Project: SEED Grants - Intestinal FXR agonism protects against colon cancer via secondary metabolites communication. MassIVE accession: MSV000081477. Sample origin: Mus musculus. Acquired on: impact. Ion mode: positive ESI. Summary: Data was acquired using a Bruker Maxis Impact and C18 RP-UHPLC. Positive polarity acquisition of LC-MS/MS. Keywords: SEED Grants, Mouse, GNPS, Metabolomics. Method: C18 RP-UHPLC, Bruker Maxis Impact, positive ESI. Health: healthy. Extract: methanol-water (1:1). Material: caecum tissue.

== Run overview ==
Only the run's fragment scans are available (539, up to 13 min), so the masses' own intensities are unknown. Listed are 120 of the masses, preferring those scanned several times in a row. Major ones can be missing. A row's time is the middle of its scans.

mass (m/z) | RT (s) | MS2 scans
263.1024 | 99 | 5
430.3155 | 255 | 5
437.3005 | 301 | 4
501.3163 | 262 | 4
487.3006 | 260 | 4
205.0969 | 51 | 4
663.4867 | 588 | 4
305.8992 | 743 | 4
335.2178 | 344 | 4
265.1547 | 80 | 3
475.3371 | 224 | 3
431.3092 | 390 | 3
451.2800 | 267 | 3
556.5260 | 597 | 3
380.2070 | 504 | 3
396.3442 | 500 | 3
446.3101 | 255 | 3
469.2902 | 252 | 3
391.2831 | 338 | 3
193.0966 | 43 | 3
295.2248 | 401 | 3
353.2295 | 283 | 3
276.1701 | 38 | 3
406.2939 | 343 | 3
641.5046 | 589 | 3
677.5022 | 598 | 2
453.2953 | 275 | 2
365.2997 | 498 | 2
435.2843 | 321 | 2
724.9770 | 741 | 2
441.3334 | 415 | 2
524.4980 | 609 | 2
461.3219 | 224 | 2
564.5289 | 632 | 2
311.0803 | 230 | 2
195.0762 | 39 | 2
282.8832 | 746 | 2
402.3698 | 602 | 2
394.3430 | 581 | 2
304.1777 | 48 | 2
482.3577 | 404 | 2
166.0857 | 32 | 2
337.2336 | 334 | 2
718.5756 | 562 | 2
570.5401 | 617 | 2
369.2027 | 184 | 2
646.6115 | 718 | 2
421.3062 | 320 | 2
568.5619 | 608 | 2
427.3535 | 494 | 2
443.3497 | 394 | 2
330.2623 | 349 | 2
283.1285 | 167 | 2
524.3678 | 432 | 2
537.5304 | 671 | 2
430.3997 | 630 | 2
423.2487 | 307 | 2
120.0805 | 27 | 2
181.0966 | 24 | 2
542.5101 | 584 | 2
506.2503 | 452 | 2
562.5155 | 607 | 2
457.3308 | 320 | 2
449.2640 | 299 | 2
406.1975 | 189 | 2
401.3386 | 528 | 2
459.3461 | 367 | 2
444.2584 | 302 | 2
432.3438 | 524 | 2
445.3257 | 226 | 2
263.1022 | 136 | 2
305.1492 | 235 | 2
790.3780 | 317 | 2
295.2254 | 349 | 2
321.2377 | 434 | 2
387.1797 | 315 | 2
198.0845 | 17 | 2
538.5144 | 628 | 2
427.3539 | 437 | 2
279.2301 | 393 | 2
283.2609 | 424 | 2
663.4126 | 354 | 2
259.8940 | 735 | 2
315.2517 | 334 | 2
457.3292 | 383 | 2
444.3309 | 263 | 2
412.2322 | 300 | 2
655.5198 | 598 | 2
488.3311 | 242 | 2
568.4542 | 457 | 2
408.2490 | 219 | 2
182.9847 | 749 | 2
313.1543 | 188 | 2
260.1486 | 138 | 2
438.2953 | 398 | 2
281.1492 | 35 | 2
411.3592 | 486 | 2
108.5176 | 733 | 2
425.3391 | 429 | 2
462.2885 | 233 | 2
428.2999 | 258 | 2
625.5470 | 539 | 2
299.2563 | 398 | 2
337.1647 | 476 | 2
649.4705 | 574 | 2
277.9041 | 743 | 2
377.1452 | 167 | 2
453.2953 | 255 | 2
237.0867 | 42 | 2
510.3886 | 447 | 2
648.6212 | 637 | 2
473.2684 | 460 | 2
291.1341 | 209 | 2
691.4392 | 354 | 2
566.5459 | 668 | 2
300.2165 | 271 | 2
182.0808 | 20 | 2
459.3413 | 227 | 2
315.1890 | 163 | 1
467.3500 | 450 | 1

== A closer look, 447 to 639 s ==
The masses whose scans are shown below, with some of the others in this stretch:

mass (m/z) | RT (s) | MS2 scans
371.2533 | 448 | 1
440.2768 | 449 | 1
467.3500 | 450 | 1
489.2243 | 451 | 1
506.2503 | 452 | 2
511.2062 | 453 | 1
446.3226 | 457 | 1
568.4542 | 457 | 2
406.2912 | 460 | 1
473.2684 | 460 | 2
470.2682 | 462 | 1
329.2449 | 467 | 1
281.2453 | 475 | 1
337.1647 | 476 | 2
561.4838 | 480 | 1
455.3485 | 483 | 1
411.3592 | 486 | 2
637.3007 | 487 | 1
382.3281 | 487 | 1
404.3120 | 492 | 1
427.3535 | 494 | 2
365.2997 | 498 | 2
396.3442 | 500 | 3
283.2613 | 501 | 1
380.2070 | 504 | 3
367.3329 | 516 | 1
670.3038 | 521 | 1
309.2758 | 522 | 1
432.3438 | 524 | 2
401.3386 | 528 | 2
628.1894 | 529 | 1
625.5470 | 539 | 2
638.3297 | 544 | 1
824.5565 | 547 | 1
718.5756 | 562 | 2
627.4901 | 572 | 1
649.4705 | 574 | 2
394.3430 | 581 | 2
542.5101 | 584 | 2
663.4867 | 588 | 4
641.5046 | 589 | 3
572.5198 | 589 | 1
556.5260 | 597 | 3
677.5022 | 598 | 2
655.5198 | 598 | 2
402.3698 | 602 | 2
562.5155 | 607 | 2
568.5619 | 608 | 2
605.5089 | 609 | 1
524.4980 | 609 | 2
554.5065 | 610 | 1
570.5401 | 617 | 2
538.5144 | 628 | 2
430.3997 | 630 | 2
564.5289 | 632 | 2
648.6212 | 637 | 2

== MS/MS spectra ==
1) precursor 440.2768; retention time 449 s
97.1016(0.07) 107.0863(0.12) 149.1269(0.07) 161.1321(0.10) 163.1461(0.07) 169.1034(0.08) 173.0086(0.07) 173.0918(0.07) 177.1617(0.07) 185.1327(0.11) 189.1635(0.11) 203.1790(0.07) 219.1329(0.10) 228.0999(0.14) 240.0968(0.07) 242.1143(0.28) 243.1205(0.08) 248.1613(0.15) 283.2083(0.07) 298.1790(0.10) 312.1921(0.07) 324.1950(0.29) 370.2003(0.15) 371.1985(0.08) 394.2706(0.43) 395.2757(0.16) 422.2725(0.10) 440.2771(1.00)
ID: Ion formula probably C27H38NO4+. A better scan would help confirm this.
Peaks: 97.1016 C7H13+; 107.0863 C8H11+; 161.1321 C12H17+; 163.1461 C12H19+; 177.1617 C13H21+; 185.1327 C14H17+; 189.1635 C14H21+; 203.1790 C15H23+; 228.0999 C14H14NO2+; 242.1143 C15H16NO2+; 248.1613 C15H22NO2+; 298.1790 C19H24NO2+; 312.1921 C20H26NO2+; 324.1950 C21H26NO2+; 370.2003 C22H28NO4+ (C5H10 lost); 394.2706 C26H36NO2+ (CH2O2 lost); 440.2771 precursor

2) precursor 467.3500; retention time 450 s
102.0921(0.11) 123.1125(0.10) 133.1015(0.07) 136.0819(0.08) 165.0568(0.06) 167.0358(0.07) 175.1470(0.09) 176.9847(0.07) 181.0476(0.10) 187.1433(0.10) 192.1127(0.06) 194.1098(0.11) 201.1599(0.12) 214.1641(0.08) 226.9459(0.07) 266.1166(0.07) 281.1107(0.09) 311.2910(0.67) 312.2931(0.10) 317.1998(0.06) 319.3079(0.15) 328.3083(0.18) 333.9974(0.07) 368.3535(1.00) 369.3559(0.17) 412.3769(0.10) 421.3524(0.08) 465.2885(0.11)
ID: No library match. No confident formula. Small ions: 133.1015 C10H13+, 102.0921 C5H12NO+.

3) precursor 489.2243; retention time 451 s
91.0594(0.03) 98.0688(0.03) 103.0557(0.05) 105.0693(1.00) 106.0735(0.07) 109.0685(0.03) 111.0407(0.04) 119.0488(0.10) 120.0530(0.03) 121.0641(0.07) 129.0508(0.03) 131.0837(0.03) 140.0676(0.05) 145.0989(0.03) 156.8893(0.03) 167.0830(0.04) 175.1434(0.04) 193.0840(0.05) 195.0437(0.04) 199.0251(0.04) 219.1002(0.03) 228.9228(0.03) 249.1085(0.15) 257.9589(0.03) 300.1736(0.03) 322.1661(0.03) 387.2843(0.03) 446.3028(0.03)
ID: Ion formula probably C30H33O6+. This ion alone may not settle the call.
Peaks: 105.0693 C8H9+; 119.0488 C8H7O+; 121.0641 C8H9O+; 193.0840 C11H13O3+

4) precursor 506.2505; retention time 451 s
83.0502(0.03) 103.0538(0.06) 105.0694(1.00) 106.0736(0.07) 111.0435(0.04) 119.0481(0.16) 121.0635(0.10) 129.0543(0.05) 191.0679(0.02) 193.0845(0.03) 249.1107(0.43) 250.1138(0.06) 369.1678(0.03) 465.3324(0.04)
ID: Tentatively Cc1ccc(C2OCC(C3OC(c4ccc(C)cc4)OC4COC(c5ccc(C)cc5)OC43)O2)cc1 or a related isomer (C30H32O6, [M+NH4]+).
Structure candidates for C30H32O6 [M+NH4]+, most likely first: Cc1ccc(C2OCC(C3OC(c4ccc(C)cc4)OC4COC(c5ccc(C)cc5)OC43)O2)cc1 0.19; not listed 0.81
Peaks: 103.0538 C8H7+; 105.0694 C8H9+; 119.0481 C8H7O+; 121.0635 C8H9O+; 129.0543 C6H9O3+; 249.1107 C14H17O4+

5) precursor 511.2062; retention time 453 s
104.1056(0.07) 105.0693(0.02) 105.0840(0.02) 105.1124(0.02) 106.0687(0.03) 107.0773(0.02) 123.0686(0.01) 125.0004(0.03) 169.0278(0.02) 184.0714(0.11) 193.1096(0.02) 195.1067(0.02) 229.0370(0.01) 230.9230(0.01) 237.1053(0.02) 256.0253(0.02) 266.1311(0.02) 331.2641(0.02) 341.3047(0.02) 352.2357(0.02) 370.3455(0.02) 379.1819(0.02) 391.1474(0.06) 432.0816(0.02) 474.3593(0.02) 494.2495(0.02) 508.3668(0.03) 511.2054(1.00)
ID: Elutes with scan 4, and together they fit one molecule, C30H32O6, as [M+NH4]+ there and [M+Na]+ here. Without that clue: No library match. No confident formula. Small ions: 105.1124 C3H13N4+, 105.0693 C8H9+, 104.1056 C5H14NO+. Often a marker: 104.1056 (choline); isomers are possible.

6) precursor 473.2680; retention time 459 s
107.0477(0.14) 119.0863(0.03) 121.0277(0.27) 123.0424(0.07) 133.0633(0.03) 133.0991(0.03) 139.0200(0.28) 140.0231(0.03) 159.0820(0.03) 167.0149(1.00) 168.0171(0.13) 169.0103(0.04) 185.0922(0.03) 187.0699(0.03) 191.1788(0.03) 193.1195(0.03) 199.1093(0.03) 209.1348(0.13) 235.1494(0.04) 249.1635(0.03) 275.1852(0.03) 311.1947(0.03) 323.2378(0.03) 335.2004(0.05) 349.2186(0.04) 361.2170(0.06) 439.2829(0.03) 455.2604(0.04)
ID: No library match. Ranked ion formulas (unconfirmed): C23H41N2O6S+ 0.09.

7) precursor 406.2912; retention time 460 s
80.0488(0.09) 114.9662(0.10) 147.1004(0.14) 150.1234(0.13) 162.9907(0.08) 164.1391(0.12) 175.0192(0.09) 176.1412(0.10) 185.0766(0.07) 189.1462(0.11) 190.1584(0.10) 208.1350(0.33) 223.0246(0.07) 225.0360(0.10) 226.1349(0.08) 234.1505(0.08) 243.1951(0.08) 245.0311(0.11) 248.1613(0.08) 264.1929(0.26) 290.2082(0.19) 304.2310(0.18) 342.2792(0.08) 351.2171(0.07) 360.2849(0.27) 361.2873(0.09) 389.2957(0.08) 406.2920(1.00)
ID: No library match. No confident formula. Neutral losses: CH2O2 to 360.2849.

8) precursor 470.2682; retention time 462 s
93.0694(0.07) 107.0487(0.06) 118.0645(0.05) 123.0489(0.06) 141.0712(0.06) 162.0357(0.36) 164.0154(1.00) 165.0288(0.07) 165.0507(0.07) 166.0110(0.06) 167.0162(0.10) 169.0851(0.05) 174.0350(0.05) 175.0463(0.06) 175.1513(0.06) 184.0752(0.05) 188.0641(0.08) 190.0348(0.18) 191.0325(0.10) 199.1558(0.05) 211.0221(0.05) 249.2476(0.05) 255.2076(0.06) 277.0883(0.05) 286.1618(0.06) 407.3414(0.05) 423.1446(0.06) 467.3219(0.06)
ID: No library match. No confident formula. Small ions: 118.0645 C8H8N+, 93.0694 C7H9+.

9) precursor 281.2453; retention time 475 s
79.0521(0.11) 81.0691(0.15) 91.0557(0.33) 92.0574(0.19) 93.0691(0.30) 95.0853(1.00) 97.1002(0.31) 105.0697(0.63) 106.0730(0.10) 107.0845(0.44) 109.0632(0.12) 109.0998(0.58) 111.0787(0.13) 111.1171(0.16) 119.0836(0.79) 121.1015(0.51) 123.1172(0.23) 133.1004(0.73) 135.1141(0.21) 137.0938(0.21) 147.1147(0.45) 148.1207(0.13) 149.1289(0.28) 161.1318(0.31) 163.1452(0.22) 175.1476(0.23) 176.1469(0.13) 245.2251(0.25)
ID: Likely formula C18H32O2 ([M+H]+, ion C18H33O2+).
Peaks: 81.0691 C6H9+; 93.0691 C7H9+; 95.0853 C7H11+; 97.1002 C7H13+; 105.0697 C8H9+; 107.0845 C8H11+; 109.0632 C7H9O+; 109.0998 C8H13+; 111.0787 C7H11O+; 111.1171 C8H15+; 119.0836 C9H11+; 121.1015 C9H13+; 123.1172 C9H15+; 133.1004 C10H13+; 147.1147 C11H15+; 245.2251 C18H29+ (2 H2O lost)

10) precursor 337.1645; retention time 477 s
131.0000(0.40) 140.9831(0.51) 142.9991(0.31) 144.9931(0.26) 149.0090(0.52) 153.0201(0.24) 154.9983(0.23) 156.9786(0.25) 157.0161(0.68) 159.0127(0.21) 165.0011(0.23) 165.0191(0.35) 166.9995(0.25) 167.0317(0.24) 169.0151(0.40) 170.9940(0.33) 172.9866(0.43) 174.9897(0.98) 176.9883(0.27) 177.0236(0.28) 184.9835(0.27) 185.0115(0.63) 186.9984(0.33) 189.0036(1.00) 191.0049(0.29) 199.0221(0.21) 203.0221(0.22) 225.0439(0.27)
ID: Reads as metal adduct ion. A better scan would help confirm this.

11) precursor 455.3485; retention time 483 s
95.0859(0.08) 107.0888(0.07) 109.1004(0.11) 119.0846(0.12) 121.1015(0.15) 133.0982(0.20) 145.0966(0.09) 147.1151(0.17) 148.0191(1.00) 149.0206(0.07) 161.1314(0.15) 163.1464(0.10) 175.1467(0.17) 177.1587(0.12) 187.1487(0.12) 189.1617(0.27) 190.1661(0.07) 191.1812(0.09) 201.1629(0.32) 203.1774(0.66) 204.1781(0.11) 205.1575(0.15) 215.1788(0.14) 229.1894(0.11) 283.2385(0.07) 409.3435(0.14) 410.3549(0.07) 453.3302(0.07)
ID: The ion is C30H47O3+.
Structure candidates for C30H46O3 [M+H]+, most likely first: Ursonic acid, CC1CCC2(C(=O)O)CCC3(C)C(=CCC4C5(C)CCC(=O)C(C)(C)C5CCC43C)C2C1C 0.05; oleanonic acid, CC1(C)CCC2(C(=O)O)CCC3(C)C(=CCC4C5(C)CCC(=O)C(C)(C)C5CCC43C)C2C1 0.05; 3-Hydroxy-11-ursen-28,13-olide, CC1CCC23CCC4(C)C5(C)CCC6C(C)(C)C(O)CCC6(C)C5C=CC4(OC2=O)C3C1C 0.03; not listed 0.87
Peaks: 95.0859 C7H11+; 109.1004 C8H13+; 119.0846 C9H11+; 121.1015 C9H13+; 147.1151 C11H15+; 161.1314 C12H17+; 163.1464 C12H19+; 175.1467 C13H19+; 187.1487 C14H19+; 189.1617 C14H21+; 201.1629 C15H21+; 203.1774 C15H23+; 205.1575 C14H21O+; 215.1788 C16H23+; 283.2385 C21H31+; 409.3435 C29H45O+ (CH2O2 lost)

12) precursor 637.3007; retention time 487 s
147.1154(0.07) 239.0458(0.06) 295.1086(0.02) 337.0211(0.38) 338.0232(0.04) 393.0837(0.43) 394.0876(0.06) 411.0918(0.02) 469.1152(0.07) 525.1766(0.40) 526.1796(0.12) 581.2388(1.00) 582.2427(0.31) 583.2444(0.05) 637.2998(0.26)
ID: Ion formula probably C33H51O8P2+.
Structure candidates for C33H50O8P2 [M+H]+, most likely first: CC(C)(C)c1ccc(OP2(=O)OCC3(CO2)COP(=O)(Oc2ccc(C(C)(C)C)cc2C(C)(C)C)OC3)c(C(C)(C)C)c1 0.47; not listed 0.53
Peaks: 147.1154 C11H15+; 239.0458 C11H12O4P+; 393.0837 C15H23O8P2+; 469.1152 C21H27O8P2+; 525.1766 C25H35O8P2+; 581.2388 C29H43O8P2+ (C4H8 lost); 637.2998 precursor

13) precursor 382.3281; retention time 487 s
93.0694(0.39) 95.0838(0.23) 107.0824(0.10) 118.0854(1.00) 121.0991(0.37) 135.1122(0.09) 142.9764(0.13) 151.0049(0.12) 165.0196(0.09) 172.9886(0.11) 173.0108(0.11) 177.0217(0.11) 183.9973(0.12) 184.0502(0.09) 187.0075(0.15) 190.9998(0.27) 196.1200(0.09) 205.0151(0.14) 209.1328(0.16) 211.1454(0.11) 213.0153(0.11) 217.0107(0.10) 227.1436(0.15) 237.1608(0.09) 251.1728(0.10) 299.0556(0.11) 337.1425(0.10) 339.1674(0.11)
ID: Tentatively the lipid FA 18:1 amide of valine (C23H43NO3, [M+H]+). Much of the strong signal is not assigned to this ion.

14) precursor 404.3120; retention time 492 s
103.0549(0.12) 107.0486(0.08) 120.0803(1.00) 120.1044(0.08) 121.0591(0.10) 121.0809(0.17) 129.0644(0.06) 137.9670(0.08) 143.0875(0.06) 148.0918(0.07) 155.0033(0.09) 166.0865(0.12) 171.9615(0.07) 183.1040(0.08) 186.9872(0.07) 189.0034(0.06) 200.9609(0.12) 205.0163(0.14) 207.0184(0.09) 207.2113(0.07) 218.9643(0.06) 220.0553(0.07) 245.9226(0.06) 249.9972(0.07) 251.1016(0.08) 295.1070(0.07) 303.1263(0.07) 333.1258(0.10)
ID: [M+H]+ of C25H41NO3; probably Phe-C16:0, CCCCCCCCCCCCCCCC(=O)NC(Cc1ccccc1)C(=O)O or a near isomer. Class: Carboxylic acids and derivatives.
Structure candidates for C25H41NO3 [M+H]+, most likely first: Phe-C16:0, CCCCCCCCCCCCCCCC(=O)NC(Cc1ccccc1)C(=O)O 0.47; not listed 0.53
Peaks: 103.0549 C8H7+; 107.0486 C7H7O+; 120.0803 C8H10N+; 166.0865 C9H12NO2+; 207.2113 C15H27+

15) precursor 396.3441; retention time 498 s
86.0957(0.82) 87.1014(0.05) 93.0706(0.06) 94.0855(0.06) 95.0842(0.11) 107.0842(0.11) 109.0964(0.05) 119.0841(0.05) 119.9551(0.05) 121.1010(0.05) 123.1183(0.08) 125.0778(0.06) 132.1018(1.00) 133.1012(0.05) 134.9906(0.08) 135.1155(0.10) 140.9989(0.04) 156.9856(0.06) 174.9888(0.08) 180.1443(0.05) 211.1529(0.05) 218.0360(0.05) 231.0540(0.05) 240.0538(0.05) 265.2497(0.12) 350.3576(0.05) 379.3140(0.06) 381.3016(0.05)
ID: Probably FA 18:1 amide of leucine, C24H45NO3, as [M+H]+.
Peaks: 86.0957 C5H12N+; 93.0706 C7H9+; 95.0842 C7H11+; 107.0842 C8H11+; 119.0841 C9H11+; 121.1010 C9H13+; 132.1018 C6H14NO2+; 133.1012 C10H13+; 135.1155 C10H15+; 265.2497 C18H33O+

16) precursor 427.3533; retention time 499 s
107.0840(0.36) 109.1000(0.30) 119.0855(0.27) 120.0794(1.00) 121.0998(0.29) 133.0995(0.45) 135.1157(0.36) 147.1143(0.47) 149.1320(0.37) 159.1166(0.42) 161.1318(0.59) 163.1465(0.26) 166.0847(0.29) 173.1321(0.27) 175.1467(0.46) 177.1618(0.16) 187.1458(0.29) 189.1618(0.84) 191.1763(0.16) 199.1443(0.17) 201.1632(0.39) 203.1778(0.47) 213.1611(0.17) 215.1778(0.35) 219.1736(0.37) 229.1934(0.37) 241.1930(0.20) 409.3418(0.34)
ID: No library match. Ranked ion formulas (unconfirmed): C24H47N2O4+ 0.85. The first would be C24H46N2O4 as [M+H]+. Assuming C24H47N2O4+: fragment formulas: 409.3418 C24H45N2O3+, 229.1934 C17H25+, 219.1736 C15H23O+, 215.1778 C16H23+, 213.1611 C16H21+, 203.1778 C15H23+, 201.1632 C15H21+, 199.1443 C10H19N2O2+, 189.1618 C14H21+, 187.1458 C14H19+, 177.1618 C13H21+, 175.1467 C13H19+, 173.1321 C13H17+, 166.0847 C9H12NO2+, 163.1465 C12H19+, 161.1318 C12H17+, 159.1166 C12H15+, 149.1320 C11H17+, 135.1157 C10H15+, 133.0995 C10H13+, 121.0998 C9H13+, 120.0794 C8H10N+, 119.0855 C9H11+, 109.1000 C8H13+, 107.0840 C8H11+. Neutral losses: H2O to 409.3418.

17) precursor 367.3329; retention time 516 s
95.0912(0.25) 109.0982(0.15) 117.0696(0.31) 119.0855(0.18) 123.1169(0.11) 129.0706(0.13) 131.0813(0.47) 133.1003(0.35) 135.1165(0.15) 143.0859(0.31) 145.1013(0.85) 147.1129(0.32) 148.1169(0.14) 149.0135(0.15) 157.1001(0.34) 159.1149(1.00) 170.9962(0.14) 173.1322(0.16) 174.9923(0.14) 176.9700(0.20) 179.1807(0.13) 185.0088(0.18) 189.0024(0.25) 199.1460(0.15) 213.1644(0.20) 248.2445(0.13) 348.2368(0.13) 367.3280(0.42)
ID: Ion formula probably C27H43+.
Peaks: 117.0696 C9H9+; 119.0855 C9H11+; 123.1169 C9H15+; 129.0706 C10H9+; 133.1003 C10H13+; 135.1165 C10H15+; 143.0859 C11H11+; 145.1013 C11H13+; 157.1001 C12H13+; 159.1149 C12H15+; 173.1322 C13H17+; 199.1460 C15H19+; 213.1644 C16H21+

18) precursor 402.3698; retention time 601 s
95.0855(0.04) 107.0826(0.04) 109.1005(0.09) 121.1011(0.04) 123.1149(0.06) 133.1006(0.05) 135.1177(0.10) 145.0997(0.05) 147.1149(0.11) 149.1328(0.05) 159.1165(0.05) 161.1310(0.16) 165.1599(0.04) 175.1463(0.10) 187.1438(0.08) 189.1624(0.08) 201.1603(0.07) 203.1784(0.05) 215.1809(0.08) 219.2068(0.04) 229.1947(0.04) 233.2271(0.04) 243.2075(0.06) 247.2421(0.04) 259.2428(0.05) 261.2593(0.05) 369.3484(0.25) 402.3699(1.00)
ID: Likely formula C27H47NO ([M+H]+, ion C27H48NO+). Class: Steroids and steroid derivatives. A better scan would help confirm this.
Structure candidates for C27H47NO [M+H]+, most likely first: CC(C)CCCC(C)C1CCC2C3CC=C4CC(NO)CCC4(C)C3CCC12C 0.25; CNC(C)CCCC(C)C1CCC2C3CC=C4CC(O)CCC4(C)C3CCC12C 0.06; CC(C)CCCC(C)C1CCC2C3CC=C4CC(ON)CCC4(C)C3CCC12C 0.04; CC(C)CCCC(C)C1CCC2C3CC(=NO)C4CCCCC4(C)C3CCC12C 0.03; not listed 0.62
Peaks: 95.0855 C7H11+; 109.1005 C8H13+; 121.1011 C9H13+; 123.1149 C9H15+; 133.1006 C10H13+; 145.0997 C11H13+; 147.1149 C11H15+; 149.1328 C11H17+; 159.1165 C12H15+; 161.1310 C12H17+; 175.1463 C13H19+; 189.1624 C14H21+; 203.1784 C15H23+; 229.1947 C17H25+; 233.2271 C17H29+; 243.2075 C18H27+; 247.2421 C18H31+; 259.2428 C19H31+; 402.3699 precursor

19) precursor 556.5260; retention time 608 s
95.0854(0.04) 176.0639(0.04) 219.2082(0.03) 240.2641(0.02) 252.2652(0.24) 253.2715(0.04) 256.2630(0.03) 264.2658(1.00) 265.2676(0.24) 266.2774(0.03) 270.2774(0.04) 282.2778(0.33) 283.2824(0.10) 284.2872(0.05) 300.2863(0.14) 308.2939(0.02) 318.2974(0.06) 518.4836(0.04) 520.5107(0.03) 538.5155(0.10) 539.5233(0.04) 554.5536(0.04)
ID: Tentatively the lipid Cer 34:0;O3 (C34H69NO4, [M+H]+).
Peaks: 95.0854 C7H11+; 252.2652 C17H34N+; 264.2658 C18H34N+; 282.2778 C18H36NO+; 300.2863 C18H38NO2+; 318.2974 C18H40NO3+; 538.5155 C34H68NO3+ (H2O lost)

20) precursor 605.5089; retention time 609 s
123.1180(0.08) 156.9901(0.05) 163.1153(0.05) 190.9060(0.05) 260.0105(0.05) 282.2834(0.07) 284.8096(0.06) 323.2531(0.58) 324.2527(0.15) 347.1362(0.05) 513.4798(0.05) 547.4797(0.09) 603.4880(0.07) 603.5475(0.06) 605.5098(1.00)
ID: Ion formula probably C36H70NaO5+. This ion alone may not settle the call.
Peaks: 323.2531 C18H36NaO3+; 605.5098 precursor

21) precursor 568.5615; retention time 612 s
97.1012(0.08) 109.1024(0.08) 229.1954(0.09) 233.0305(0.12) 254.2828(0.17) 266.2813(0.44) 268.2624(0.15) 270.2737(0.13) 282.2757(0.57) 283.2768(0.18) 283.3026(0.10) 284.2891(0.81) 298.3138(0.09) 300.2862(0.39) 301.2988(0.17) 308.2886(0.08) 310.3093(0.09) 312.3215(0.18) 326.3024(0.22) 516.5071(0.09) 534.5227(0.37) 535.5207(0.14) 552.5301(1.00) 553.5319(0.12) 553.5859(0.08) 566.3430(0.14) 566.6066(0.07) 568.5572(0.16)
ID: The ion is C36H74NO3+. Class: Sphingolipids.
Peaks: 97.1012 C7H13+; 229.1954 C17H25+; 254.2828 C17H36N+; 266.2813 C18H36N+; 268.2624 C17H34NO+; 282.2757 C18H36NO+; 300.2862 C18H38NO2+; 310.3093 C20H40NO+; 326.3024 C20H40NO2+; 516.5071 C35H66NO+; 534.5227 C35H68NO2+; 552.5301 C35H70NO3+ (CH4 lost); 568.5572 precursor

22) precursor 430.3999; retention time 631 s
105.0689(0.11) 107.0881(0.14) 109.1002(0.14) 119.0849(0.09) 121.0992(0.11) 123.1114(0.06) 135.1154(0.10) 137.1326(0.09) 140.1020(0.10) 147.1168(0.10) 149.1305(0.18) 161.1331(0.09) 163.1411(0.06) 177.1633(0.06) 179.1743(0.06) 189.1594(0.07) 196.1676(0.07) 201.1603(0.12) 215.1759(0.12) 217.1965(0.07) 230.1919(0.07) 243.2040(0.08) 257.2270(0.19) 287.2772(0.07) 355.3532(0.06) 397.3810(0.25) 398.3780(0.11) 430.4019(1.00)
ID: Ion formula probably C29H52NO+. A better scan would help confirm this.

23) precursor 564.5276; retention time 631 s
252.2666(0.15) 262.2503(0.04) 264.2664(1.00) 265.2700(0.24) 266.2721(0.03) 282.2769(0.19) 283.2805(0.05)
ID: Likely formula C36H69NO3 ([M+H]+, ion C36H70NO3+). Class: Sphingolipids.
Peaks: 252.2666 C17H34N+; 262.2503 C18H32N+; 264.2664 C18H34N+; 282.2769 C18H36NO+

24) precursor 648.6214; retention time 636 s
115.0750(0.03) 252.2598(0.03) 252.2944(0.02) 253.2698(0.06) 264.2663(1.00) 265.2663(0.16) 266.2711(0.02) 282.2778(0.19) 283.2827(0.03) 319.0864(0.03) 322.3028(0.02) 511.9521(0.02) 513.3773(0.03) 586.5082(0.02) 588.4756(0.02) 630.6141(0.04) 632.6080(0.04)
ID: Tentatively the lipid Cer 42:2;O2 (C42H81NO3, [M+H]+).
Peaks: 264.2663 C18H34N+; 282.2778 C18H36NO+; 630.6141 C42H80NO2+ (H2O lost)

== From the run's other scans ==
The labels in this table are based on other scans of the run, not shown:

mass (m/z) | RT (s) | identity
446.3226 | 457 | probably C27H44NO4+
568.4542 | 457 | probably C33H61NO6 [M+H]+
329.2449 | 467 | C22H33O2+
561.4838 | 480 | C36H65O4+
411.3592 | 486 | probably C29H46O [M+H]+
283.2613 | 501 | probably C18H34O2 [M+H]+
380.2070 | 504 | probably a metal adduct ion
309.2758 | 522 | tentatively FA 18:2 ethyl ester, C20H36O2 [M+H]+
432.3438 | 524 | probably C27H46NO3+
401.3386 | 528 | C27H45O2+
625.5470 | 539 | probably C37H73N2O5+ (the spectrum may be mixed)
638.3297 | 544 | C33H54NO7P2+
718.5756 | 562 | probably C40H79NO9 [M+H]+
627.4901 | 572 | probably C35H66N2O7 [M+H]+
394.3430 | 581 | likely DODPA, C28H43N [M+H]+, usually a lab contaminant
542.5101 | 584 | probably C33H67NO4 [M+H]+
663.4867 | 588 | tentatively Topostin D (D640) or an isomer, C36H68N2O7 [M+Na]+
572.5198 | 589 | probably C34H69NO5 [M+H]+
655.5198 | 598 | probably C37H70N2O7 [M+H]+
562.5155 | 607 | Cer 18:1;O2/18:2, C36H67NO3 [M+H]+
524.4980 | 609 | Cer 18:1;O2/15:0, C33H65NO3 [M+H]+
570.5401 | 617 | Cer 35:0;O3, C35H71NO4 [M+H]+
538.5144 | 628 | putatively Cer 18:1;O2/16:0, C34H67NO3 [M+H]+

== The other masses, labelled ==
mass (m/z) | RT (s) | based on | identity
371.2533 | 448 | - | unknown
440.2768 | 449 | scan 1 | tentatively C27H38NO4+
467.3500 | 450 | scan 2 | unknown
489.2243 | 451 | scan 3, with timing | probably [M+H]+ of the molecule that gives 506.2503 (C30H32O6), usually a lab contaminant
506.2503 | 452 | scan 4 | tentatively Cc1ccc(C2OCC(C3OC(c4ccc(C)cc4)OC4COC(c5ccc(C)cc5)OC43)O2)cc1 or an isomer, C30H32O6 [M+NH4]+, usually a lab contaminant
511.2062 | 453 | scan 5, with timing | probably [M+Na]+ of the molecule that gives 506.2503 (C30H32O6), usually a lab contaminant
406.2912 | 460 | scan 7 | unknown
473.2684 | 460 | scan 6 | unknown
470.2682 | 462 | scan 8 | unknown
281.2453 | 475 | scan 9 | probably C18H32O2 [M+H]+
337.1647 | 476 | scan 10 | probably a metal adduct ion
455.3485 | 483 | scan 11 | C30H47O3+
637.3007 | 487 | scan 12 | tentatively C33H51O8P2+
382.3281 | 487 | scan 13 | tentatively FA 18:1 amide of valine, C23H43NO3 [M+H]+ (the spectrum may be mixed)
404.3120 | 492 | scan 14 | likely Phe-C16:0 or an isomer, C25H41NO3 [M+H]+
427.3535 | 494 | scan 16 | unknown
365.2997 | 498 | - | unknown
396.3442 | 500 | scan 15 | likely FA 18:1 amide of leucine, C24H45NO3 [M+H]+
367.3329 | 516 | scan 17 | tentatively C27H43+
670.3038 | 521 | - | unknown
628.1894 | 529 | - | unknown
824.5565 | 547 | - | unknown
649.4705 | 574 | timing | probably [M+Na]+ of the molecule that gives 627.4901 (C35H66N2O7)
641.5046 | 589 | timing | probably [M+H]+ of the molecule that gives 663.4867 (tentatively Topostin D (D640) or an isomer)
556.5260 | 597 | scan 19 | tentatively Cer 34:0;O3, C34H69NO4 [M+H]+
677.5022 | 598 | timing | probably [M+Na]+ of the molecule that gives 655.5198 (C37H70N2O7)
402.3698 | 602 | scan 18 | probably C27H47NO [M+H]+
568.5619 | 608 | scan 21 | C36H74NO3+
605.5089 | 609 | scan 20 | tentatively C36H70NaO5+
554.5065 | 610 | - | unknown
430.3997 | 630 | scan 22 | tentatively C29H52NO+
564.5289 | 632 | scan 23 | probably C36H69NO3 [M+H]+
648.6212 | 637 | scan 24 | tentatively Cer 42:2;O2, C42H81NO3 [M+H]+

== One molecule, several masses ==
- At 452 s, 3 masses probably come from one molecule, tentatively Cc1ccc(C2OCC(C3OC(c4ccc(C)cc4)OC4COC(c5ccc(C)cc5)OC43)O2)cc1 or an isomer (C30H32O6), usually a lab contaminant: 506.2503 [M+NH4]+, 489.2243 [M+H]+ and 511.2062 [M+Na]+.
- At 572 s, 2 masses probably come from one molecule, C35H66N2O7: 627.4901 [M+H]+ and 649.4705 [M+Na]+.
- At 588 s, 2 masses probably come from one molecule, tentatively Topostin D (D640) or an isomer (C36H68N2O7): 663.4867 [M+Na]+ and 641.5046 [M+H]+.
- At 598 s, 2 masses probably come from one molecule, C37H70N2O7: 655.5198 [M+H]+ and 677.5022 [M+Na]+.